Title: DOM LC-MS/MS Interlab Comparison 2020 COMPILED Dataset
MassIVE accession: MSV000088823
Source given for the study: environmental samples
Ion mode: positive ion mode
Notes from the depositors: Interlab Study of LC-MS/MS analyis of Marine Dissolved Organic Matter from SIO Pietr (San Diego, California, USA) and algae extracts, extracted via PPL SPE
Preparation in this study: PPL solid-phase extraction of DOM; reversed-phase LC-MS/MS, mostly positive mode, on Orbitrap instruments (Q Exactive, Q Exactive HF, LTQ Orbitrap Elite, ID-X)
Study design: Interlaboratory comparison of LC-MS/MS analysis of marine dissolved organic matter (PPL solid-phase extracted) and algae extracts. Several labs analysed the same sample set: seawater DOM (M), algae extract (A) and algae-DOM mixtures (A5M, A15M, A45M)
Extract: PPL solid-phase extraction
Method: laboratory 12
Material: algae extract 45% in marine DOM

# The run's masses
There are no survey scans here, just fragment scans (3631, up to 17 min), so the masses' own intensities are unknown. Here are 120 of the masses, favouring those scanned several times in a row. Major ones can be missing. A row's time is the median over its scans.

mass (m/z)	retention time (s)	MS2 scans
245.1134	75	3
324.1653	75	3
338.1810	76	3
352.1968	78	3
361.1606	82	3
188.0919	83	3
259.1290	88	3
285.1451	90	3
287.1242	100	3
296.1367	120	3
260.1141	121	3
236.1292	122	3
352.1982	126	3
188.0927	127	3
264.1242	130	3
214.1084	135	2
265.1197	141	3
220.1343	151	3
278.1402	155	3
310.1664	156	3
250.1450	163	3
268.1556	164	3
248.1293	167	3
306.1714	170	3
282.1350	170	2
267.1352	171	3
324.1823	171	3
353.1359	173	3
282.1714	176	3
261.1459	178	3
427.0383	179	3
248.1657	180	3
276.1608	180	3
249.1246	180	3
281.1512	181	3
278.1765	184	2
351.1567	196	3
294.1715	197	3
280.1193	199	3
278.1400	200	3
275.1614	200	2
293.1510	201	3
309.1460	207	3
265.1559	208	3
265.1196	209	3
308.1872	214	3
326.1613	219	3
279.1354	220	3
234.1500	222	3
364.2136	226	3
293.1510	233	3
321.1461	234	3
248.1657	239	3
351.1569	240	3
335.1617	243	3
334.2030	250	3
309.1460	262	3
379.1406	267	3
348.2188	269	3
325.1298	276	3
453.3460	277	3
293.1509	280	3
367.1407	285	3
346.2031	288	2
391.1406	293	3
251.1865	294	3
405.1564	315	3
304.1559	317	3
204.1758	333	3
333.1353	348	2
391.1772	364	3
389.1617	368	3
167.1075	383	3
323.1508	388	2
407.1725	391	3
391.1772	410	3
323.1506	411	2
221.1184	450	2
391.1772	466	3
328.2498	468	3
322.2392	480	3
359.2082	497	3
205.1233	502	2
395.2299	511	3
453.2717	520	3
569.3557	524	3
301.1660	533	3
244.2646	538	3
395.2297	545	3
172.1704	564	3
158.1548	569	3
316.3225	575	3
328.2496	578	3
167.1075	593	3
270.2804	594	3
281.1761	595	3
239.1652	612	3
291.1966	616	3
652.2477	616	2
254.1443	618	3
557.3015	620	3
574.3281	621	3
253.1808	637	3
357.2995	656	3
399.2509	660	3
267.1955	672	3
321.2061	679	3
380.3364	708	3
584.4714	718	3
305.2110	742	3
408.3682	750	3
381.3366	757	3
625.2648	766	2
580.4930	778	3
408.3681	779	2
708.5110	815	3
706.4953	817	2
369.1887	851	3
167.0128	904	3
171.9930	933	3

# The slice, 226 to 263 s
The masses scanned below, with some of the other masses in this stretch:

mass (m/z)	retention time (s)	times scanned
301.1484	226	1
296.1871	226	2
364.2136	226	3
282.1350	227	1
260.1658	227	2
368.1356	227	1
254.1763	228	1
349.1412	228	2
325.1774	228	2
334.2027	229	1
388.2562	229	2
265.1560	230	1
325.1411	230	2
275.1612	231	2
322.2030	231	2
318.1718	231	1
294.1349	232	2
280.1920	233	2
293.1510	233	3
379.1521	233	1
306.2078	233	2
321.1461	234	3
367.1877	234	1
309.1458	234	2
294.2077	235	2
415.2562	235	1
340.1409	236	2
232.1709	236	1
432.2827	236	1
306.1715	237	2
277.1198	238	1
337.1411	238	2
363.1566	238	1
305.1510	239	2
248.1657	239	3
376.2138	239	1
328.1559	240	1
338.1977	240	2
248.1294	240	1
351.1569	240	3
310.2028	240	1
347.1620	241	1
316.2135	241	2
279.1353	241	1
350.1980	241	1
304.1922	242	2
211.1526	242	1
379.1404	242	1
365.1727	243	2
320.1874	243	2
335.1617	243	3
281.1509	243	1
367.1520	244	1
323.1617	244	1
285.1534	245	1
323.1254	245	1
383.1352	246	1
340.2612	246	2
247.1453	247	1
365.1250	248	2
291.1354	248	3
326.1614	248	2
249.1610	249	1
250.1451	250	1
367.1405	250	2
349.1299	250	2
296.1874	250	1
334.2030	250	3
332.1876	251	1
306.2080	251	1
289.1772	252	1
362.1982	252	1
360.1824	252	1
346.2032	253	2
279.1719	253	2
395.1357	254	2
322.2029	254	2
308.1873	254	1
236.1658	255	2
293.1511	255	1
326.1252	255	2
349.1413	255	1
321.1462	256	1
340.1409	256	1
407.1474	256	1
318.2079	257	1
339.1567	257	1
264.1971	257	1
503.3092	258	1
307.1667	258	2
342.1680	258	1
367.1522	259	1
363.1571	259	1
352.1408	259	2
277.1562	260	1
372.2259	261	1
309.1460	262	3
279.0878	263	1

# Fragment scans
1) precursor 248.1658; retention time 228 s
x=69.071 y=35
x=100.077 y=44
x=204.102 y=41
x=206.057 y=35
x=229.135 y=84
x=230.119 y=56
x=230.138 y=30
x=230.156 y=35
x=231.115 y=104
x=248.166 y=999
Tentative composition C15H22NO2+.

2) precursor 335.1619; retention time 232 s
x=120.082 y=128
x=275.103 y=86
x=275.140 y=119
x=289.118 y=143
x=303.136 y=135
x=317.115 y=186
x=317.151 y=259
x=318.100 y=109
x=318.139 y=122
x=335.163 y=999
Tentative composition C17H23N2O5+. (p = 0.75).
Peak assignments: 335.163 C17H23N2O5+ precursor | 317.151 C17H21N2O4+ (H2O lost) | 303.136 C16H19N2O4+ (CH4O lost) | 275.140 C15H19N2O3+ (C2H4O2 lost) | 120.082 C8H10N+

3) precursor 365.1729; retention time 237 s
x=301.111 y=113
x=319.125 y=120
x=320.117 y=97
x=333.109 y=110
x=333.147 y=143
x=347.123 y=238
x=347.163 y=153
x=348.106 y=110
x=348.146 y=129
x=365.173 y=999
C18H25N2O6+; most likely C18H21NO6 as [M+NH4]+. No structure assigned. (p = 0.71).
Peak assignments: 365.173 C18H25N2O6+ precursor | 348.146 C18H22NO6+ (NH3 lost) | 347.163 C18H23N2O5+ (H2O lost) | 333.147 C17H21N2O5+ (CH4O lost)

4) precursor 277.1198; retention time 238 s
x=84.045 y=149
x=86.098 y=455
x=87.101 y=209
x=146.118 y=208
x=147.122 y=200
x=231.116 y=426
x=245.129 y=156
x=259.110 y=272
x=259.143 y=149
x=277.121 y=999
C14H17N2O4+; most likely C14H16N2O4 as [M+H]+. No structure assigned. (p = 0.79).
Peak assignments: 277.121 C14H17N2O4+ precursor | 259.110 C14H15N2O3+ (H2O lost) | 86.098 C5H12N+ | 84.045 C4H6NO+
Candidates for C14H16N2O4 [M+H]+, with the chance of each: 13% O=C(O)CCC1NC(=O)N(CCc2ccccc2)C1=O | 6% CC1(CCc2ccccc2)NC(=O)N(CC(=O)O)C1=O | 81% other

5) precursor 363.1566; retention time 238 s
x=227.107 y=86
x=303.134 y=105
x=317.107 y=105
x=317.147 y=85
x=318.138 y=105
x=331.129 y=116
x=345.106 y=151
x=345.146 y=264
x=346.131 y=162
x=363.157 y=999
Tentative composition C18H23N2O6+. (p = 0.82).
Peak assignments: 363.157 C18H23N2O6+ precursor | 346.131 C18H20NO6+ (NH3 lost) | 345.146 C18H21N2O5+ (H2O lost) | 227.107 C15H15O2+

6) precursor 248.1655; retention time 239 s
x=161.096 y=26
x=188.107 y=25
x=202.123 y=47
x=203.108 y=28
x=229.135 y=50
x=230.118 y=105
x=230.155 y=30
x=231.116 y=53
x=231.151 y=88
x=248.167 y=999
The ion is C15H22NO2+. (p = 0.93).
Peak assignments: 248.167 C15H22NO2+ precursor | 230.155 C15H20NO+ (H2O lost) | 203.108 C13H15O2+ (C2H7N lost) | 202.123 C13H16NO+ (C2H6O lost) | 188.107 C12H14NO+ (C3H8O lost) | 161.096 C11H13O+ (C4H9NO lost)

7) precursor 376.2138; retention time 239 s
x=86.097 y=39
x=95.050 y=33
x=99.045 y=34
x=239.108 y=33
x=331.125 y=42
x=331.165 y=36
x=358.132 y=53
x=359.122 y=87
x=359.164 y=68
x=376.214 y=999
Tentative composition C21H30NO5+. (p = 0.76).
Peak assignments: 376.214 C21H30NO5+ precursor | 99.045 C5H7O2+ | 95.050 C6H7O+

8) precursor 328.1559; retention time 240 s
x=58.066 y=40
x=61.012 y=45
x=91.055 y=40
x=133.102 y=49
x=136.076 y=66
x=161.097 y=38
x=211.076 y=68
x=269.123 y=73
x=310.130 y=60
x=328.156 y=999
Tentative composition C19H22NO4+. (p = 0.89).
Peak assignments: 328.156 C19H22NO4+ precursor | 211.076 C14H11O2+ | 161.097 C11H13O+ | 136.076 C8H10NO+ | 91.055 C7H7+ | 58.066 C3H8N+

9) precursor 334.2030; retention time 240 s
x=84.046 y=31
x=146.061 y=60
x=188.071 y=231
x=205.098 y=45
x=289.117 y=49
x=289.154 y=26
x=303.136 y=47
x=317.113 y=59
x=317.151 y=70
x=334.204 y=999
The ion is C19H28NO4+.

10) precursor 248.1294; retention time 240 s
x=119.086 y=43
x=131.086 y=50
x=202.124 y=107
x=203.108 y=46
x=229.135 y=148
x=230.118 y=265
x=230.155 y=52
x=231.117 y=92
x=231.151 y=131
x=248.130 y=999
C14H18NO3+; most likely C14H17NO3 as [M+H]+. No structure assigned. (p = 0.84).
Peak assignments: 248.130 C14H18NO3+ precursor | 230.118 C14H16NO2+ (H2O lost) | 203.108 C13H15O2+ (CH3NO lost) | 202.124 C13H16NO+ (CH2O2 lost) | 131.086 C10H11+ | 119.086 C9H11+

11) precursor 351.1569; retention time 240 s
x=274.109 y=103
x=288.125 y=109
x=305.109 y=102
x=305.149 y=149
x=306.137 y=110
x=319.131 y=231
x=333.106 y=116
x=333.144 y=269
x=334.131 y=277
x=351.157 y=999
Tentative composition C17H23N2O6+. A better scan would help confirm this. (p = 0.82).
Peak assignments: 351.157 C17H23N2O6+ precursor | 334.131 C17H20NO6+ (NH3 lost) | 319.131 C16H19N2O5+ (CH4O lost) | 306.137 C16H20NO5+ (CH3NO lost) | 288.125 C16H18NO4+ (CH5NO2 lost) | 274.109 C15H16NO4+ (C2H7NO2 lost)

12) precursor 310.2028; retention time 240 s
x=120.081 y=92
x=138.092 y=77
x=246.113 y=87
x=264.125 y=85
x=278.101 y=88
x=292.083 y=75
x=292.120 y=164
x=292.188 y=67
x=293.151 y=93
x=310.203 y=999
The ion is C17H28NO4+. A better scan would help confirm this.

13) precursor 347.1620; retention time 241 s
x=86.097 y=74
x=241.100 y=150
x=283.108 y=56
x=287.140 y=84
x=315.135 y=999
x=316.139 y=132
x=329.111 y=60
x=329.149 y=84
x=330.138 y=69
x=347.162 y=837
C18H23N2O5+; most likely C18H22N2O5 as [M+H]+. No structure assigned. (p = 0.88).
Peak assignments: 347.162 C18H23N2O5+ precursor | 315.135 C17H19N2O4+ (CH4O lost) | 287.140 C16H19N2O3+ (C2H4O2 lost) | 86.097 C5H12N+

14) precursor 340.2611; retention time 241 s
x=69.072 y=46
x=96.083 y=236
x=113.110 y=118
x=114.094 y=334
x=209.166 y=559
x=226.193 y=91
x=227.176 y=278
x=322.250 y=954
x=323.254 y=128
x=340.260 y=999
[M+H]+ of C18H33N3O3, probably O=C1CCCCCNC(=O)CCCCCNC(=O)CCCCCN1. (p = 0.70). Class: Lactams. A better scan would help confirm this.
Peak assignments: 340.260 C18H34N3O3+ precursor | 322.250 C18H32N3O2+ (H2O lost) | 227.176 C12H23N2O2+ | 226.193 C12H24N3O+ | 209.166 C12H21N2O+
Candidates for C18H33N3O3 [M+H]+, with the chance of each: 70% O=C1CCCCCNC(=O)CCCCCNC(=O)CCCCCN1 | 30% other

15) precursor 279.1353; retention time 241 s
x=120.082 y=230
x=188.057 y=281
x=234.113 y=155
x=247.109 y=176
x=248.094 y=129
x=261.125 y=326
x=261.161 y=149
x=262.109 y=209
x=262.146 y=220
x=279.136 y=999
C14H19N2O4+; most likely C14H18N2O4 as [M+H]+. No structure assigned. A better scan would help confirm this. (p = 0.75).
Peak assignments: 279.136 C14H19N2O4+ precursor | 262.109 C14H16NO4+ (NH3 lost) | 261.125 C14H17N2O3+ (H2O lost) | 248.094 C13H14NO4+ (CH5N lost) | 247.109 C13H15N2O3+ (CH4O lost) | 234.113 C13H16NO3+ (CH3NO lost) | 120.082 C8H10N+
Candidates for C14H18N2O4 [M+H]+, with the chance of each: 10% alpha-ribazole, Cc1cc2ncn(C3OC(CO)C(O)C3O)c2cc1C | 90% other

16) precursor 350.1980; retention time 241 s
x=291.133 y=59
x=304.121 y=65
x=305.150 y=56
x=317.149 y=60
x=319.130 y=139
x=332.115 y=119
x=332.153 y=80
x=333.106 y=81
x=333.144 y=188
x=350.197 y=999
Tentative composition C19H28NO5+.

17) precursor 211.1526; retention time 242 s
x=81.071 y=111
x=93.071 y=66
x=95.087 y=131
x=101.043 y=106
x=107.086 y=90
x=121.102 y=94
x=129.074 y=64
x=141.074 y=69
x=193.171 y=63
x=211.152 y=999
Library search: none. No confident formula. By mass alone: 107.086 C8H11+, 95.087 C7H11+, 93.071 C7H9+, 81.071 C6H9+.

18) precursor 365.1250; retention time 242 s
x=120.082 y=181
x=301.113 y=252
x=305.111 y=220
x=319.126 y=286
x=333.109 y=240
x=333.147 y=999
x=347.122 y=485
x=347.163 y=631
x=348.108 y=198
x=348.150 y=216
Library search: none. No confident formula. By mass alone: 120.082 C8H10N+.

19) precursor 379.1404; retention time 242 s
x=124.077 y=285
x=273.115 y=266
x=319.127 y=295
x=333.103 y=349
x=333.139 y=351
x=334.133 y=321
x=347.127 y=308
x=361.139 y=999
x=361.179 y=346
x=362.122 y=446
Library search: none. No confident formula. By mass alone: 124.077 C7H10NO+.

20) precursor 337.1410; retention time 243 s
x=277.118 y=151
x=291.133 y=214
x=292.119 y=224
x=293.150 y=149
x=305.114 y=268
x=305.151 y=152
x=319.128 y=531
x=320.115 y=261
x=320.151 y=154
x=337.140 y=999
Tentative composition C16H21N2O6+. (p = 0.90).
Peak assignments: 337.140 C16H21N2O6+ precursor | 320.115 C16H18NO6+ (NH3 lost) | 305.114 C15H17N2O5+ (CH4O lost) | 292.119 C15H18NO5+ (CH3NO lost)

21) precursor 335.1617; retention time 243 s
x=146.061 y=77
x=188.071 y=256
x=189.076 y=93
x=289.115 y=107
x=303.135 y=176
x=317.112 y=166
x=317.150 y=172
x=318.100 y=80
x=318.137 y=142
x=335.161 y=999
Tentative composition C17H23N2O5+. (p = 0.84).
Peak assignments: 335.161 C17H23N2O5+ precursor | 318.137 C17H20NO5+ (NH3 lost) | 303.135 C16H19N2O4+ (CH4O lost) | 188.071 C11H10NO2+ | 146.061 C9H8NO+

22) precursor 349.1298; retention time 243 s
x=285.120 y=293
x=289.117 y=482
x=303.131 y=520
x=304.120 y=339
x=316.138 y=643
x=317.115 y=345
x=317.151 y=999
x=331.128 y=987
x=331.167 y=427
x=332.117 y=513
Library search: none. No confident formula.

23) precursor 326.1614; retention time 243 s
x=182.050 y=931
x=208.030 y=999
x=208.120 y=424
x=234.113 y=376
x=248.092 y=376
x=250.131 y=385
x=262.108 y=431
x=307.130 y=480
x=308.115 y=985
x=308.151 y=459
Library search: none. No confident formula. Neutral losses: H2O to 308.151.

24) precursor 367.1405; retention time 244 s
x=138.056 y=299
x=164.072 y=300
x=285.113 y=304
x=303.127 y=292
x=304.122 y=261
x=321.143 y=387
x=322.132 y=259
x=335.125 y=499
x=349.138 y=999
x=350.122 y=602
Probably not a sample metabolite as such: calcium adduct ion, CaC13H26N3O5Na+. (p = 0.54)

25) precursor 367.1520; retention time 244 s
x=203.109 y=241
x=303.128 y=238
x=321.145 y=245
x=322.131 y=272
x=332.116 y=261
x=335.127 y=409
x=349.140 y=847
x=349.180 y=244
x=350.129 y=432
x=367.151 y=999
C17H23N2O7+; most likely C17H22N2O7 as [M+H]+. No structure assigned. A better scan would help confirm this. (p = 0.81).
Peak assignments: 367.151 C17H23N2O7+ precursor | 335.127 C16H19N2O6+ (CH4O lost) | 332.116 C17H18NO6+ (H2O + NH3 lost) | 322.131 C16H20NO6+ (CH3NO lost) | 203.109 C13H15O2+

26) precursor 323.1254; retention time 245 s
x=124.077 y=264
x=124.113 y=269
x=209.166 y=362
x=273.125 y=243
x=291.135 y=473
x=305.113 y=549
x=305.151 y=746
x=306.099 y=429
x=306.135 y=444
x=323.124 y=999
Tentative composition C15H19N2O6+. A better scan would help confirm this.

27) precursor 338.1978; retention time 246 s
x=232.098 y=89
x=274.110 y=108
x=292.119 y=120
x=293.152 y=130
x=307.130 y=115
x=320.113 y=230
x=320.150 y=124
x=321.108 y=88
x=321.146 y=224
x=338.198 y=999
Tentative composition C18H28NO5+.

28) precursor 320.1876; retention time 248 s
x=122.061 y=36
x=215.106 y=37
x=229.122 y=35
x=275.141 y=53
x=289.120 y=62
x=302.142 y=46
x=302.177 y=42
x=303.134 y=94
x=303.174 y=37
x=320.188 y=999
Tentative composition C18H26NO4+. A better scan would help confirm this. (p = 0.80).
Peak assignments: 320.188 C18H26NO4+ precursor | 302.177 C18H24NO3+ (H2O lost)

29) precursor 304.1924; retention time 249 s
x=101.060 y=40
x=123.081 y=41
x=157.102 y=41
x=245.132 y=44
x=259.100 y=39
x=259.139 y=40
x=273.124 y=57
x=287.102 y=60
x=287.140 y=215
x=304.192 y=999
Tentative composition C18H26NO3+. This ion alone may not settle the call. (p = 0.78).
Peak assignments: 304.192 C18H26NO3+ precursor | 157.102 C12H13+ | 101.060 C5H9O2+

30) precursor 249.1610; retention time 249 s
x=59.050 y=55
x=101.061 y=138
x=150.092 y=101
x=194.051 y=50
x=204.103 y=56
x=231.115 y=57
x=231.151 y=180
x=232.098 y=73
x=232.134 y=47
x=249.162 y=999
The ion is C14H21N2O2+. (p = 0.98).
Peak assignments: 249.162 C14H21N2O2+ precursor | 232.134 C14H18NO2+ (NH3 lost) | 231.151 C14H19N2O+ (H2O lost) | 204.103 C12H14NO2+ (C2H7N lost) | 150.092 C9H12NO+ (C5H9NO lost) | 101.061 C5H9O2+ | 59.050 C3H7O+

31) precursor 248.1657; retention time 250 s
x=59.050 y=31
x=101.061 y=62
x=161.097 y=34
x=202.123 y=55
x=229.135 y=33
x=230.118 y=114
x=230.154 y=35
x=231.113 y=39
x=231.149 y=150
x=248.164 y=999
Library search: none. No confident formula. Neutral losses: H2O to 230.154, C2H6O to 202.123. By mass alone: 101.061 C5H9O2+.

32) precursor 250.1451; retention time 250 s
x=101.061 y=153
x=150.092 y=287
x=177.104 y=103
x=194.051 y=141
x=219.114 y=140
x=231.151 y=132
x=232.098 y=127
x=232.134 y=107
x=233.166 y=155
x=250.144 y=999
The ion is C14H20NO3+. (p = 1.00).
Peak assignments: 250.144 C14H20NO3+ precursor | 232.134 C14H18NO2+ (H2O lost) | 150.092 C9H12NO+ | 101.061 C5H9O2+

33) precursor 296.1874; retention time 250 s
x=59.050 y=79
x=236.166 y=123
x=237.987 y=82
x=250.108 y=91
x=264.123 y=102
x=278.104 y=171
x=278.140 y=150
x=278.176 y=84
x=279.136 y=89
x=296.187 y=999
Tentative composition C16H26NO4+.

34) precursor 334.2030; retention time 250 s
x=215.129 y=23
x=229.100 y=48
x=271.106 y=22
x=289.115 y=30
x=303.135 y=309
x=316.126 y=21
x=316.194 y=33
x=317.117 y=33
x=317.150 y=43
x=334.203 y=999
The ion is C19H28NO4+. A better scan would help confirm this.

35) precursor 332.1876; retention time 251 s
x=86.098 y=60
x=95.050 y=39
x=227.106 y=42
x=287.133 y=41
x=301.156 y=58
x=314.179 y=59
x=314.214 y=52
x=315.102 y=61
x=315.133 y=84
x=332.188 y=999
Tentative composition C19H26NO4+. A better scan would help confirm this. (p = 0.71).
Peak assignments: 332.188 C19H26NO4+ precursor | 95.050 C6H7O+ | 86.098 C5H12N+

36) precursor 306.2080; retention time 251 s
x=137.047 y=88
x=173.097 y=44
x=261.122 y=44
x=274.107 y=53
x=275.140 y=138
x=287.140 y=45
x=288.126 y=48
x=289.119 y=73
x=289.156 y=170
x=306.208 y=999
The ion is C18H28NO3+. A better scan would help confirm this.

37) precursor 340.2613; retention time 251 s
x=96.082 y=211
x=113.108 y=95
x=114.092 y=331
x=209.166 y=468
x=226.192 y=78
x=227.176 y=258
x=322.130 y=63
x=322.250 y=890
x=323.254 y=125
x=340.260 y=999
[M+H]+ of C18H33N3O3, probably O=C1CCCCCNC(=O)CCCCCNC(=O)CCCCCN1. (p = 0.73). Class: Lactams.
Peak assignments: 340.260 C18H34N3O3+ precursor | 322.250 C18H32N3O2+ (H2O lost) | 227.176 C12H23N2O2+ | 226.192 C12H24N3O+ | 209.166 C12H21N2O+ | 114.092 C6H12NO+ | 113.108 C6H13N2+ | 96.082 C6H10N+
Candidates for C18H33N3O3 [M+H]+, with the chance of each: 73% O=C1CCCCCNC(=O)CCCCCNC(=O)CCCCCN1 | 27% other

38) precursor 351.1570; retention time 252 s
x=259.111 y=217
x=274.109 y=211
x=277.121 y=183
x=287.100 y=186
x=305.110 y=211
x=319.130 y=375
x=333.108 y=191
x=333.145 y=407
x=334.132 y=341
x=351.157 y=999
The ion is C17H23N2O6+. A better scan would help confirm this. (p = 0.95).
Peak assignments: 351.157 C17H23N2O6+ precursor | 334.132 C17H20NO6+ (NH3 lost) | 333.145 C17H21N2O5+ (H2O lost) | 319.130 C16H19N2O5+ (CH4O lost) | 277.121 C14H17N2O4+ (C3H6O2 lost) | 274.109 C15H16NO4+ (C2H7NO2 lost)

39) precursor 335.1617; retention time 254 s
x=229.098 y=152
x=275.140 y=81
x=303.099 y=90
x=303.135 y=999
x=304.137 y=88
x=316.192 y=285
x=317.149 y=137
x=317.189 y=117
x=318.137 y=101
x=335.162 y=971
Tentative composition C17H23N2O5+. (p = 0.52).
Peak assignments: 335.162 C17H23N2O5+ precursor | 303.135 C16H19N2O4+ (CH4O lost) | 275.140 C15H19N2O3+ (C2H4O2 lost) | 229.098 C13H13N2O2+

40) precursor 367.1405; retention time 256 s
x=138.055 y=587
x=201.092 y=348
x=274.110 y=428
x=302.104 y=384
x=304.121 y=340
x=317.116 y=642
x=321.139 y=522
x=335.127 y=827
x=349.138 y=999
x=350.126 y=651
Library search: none. No confident formula.

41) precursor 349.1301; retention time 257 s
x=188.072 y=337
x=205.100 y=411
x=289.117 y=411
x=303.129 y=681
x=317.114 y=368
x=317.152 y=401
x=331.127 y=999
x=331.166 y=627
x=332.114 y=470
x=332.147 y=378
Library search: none. No confident formula.

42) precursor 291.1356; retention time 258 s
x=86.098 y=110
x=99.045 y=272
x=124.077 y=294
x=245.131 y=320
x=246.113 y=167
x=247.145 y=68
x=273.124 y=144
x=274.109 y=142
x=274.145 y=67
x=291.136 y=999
The ion is C15H19N2O4+. (p = 0.99).
Peak assignments: 291.136 C15H19N2O4+ precursor | 274.109 C15H16NO4+ (NH3 lost) | 247.145 C14H19N2O2+ (CO2 lost) | 246.113 C14H16NO3+ (CH3NO lost) | 124.077 C7H10NO+ | 99.045 C5H7O2+ | 86.098 C5H12N+

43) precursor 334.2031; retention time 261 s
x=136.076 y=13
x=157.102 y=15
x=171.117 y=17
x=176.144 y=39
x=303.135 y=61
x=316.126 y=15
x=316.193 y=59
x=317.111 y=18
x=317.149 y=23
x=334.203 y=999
The ion is C19H28NO4+. (p = 0.97).
Peak assignments: 334.203 C19H28NO4+ precursor | 316.193 C19H26NO3+ (H2O lost) | 176.144 C12H18N+ | 171.117 C13H15+ | 157.102 C12H13+ | 136.076 C8H10NO+
Candidates for C19H27NO4 [M+H]+, with the chance of each: 6% Drotebanol, COc1ccc2c(c1OC)C13CCN(C)C(C2)C1(O)CCC(O)C3 | 4% CC12CCC3C(CCC(=NO)C3(C)C)C1CC(C1=CCOC1=O)O2 | 3% CC12CCC3C(C(O)CC4CC(=O)C(=NO)CC43C)C1CCC2=O | 87% other

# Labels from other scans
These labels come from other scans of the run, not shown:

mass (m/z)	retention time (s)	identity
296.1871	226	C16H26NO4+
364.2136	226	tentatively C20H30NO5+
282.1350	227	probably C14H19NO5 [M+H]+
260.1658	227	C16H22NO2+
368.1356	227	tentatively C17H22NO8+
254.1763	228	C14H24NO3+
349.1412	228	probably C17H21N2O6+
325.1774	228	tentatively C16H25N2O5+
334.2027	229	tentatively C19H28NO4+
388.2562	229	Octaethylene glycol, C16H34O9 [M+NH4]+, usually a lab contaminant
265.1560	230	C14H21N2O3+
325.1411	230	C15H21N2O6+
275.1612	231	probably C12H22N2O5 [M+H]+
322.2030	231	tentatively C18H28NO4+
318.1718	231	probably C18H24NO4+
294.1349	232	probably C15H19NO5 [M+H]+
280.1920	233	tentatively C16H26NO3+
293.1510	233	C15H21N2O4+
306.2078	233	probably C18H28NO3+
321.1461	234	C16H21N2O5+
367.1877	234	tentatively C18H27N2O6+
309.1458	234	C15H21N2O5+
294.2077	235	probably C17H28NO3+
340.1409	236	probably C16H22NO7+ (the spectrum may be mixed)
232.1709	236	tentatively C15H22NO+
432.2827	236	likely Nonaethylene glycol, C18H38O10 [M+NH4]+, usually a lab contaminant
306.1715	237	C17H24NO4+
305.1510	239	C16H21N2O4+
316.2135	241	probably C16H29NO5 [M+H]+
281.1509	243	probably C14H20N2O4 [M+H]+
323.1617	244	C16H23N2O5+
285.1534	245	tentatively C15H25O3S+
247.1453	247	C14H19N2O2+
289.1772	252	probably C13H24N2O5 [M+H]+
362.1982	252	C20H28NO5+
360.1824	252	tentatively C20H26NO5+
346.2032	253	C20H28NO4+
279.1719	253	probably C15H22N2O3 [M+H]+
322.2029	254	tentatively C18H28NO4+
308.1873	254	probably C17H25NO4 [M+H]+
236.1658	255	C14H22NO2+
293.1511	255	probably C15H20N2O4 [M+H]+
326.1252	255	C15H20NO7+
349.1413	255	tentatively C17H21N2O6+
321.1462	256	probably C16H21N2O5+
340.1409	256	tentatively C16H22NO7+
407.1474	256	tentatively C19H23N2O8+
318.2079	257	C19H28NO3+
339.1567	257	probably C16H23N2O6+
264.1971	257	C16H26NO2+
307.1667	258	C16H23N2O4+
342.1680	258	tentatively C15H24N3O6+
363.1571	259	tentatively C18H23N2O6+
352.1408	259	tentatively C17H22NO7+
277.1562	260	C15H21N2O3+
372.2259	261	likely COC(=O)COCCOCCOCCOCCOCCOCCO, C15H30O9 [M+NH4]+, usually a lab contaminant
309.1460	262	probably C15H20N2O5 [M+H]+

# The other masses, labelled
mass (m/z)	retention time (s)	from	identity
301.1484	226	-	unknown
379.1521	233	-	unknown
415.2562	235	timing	probably [M+H]+ of the molecule that gives 432.2827 (likely Nonaethylene glycol), usually a lab contaminant
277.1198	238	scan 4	probably C14H16N2O4 [M+H]+
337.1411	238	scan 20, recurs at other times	tentatively C16H21N2O6+ (perhaps background, or a peak's tail)
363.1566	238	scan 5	tentatively C18H23N2O6+
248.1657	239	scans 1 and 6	tentatively C15H22NO2+
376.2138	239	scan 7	tentatively C21H30NO5+
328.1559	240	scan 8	tentatively C19H22NO4+
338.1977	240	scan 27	tentatively C18H28NO5+
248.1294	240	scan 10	probably C14H17NO3 [M+H]+
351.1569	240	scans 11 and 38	tentatively C17H23N2O6+
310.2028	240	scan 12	probably C17H28NO4+
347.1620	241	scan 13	probably C18H22N2O5 [M+H]+
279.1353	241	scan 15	probably C14H18N2O4 [M+H]+
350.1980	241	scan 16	tentatively C19H28NO5+
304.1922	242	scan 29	tentatively C18H26NO3+
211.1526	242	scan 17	unknown
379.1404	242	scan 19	unknown
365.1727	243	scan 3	probably C18H21NO6 [M+NH4]+
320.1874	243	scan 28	tentatively C18H26NO4+
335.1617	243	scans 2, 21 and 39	tentatively C17H23N2O5+
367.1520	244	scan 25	probably C17H22N2O7 [M+H]+
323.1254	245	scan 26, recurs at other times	tentatively C15H19N2O6+ (perhaps background, or a peak's tail)
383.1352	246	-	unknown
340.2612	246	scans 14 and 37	likely O=C1CCCCCNC(=O)CCCCCNC(=O)CCCCCN1, C18H33N3O3 [M+H]+, usually a lab contaminant
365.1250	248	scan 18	unknown
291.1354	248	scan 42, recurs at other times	C15H19N2O4+ (perhaps background, or a peak's tail)
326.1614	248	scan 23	unknown
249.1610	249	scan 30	C14H21N2O2+
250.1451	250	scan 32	C14H20NO3+
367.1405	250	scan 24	probably a calcium adduct ion
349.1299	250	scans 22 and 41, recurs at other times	unknown (perhaps background, or a peak's tail)
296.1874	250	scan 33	tentatively C16H26NO4+
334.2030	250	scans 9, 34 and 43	probably C19H28NO4+
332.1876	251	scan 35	tentatively C19H26NO4+
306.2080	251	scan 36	probably C18H28NO3+
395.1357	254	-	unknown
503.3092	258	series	probably a PEG-type polymer or detergent, one of a series with steps of C2H4O
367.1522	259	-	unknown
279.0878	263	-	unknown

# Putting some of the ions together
- At 236 s, 2 masses probably come from one molecule, likely Nonaethylene glycol (C18H38O10), usually a lab contaminant: 432.2827 [M+NH4]+ and 415.2562 [M+H]+.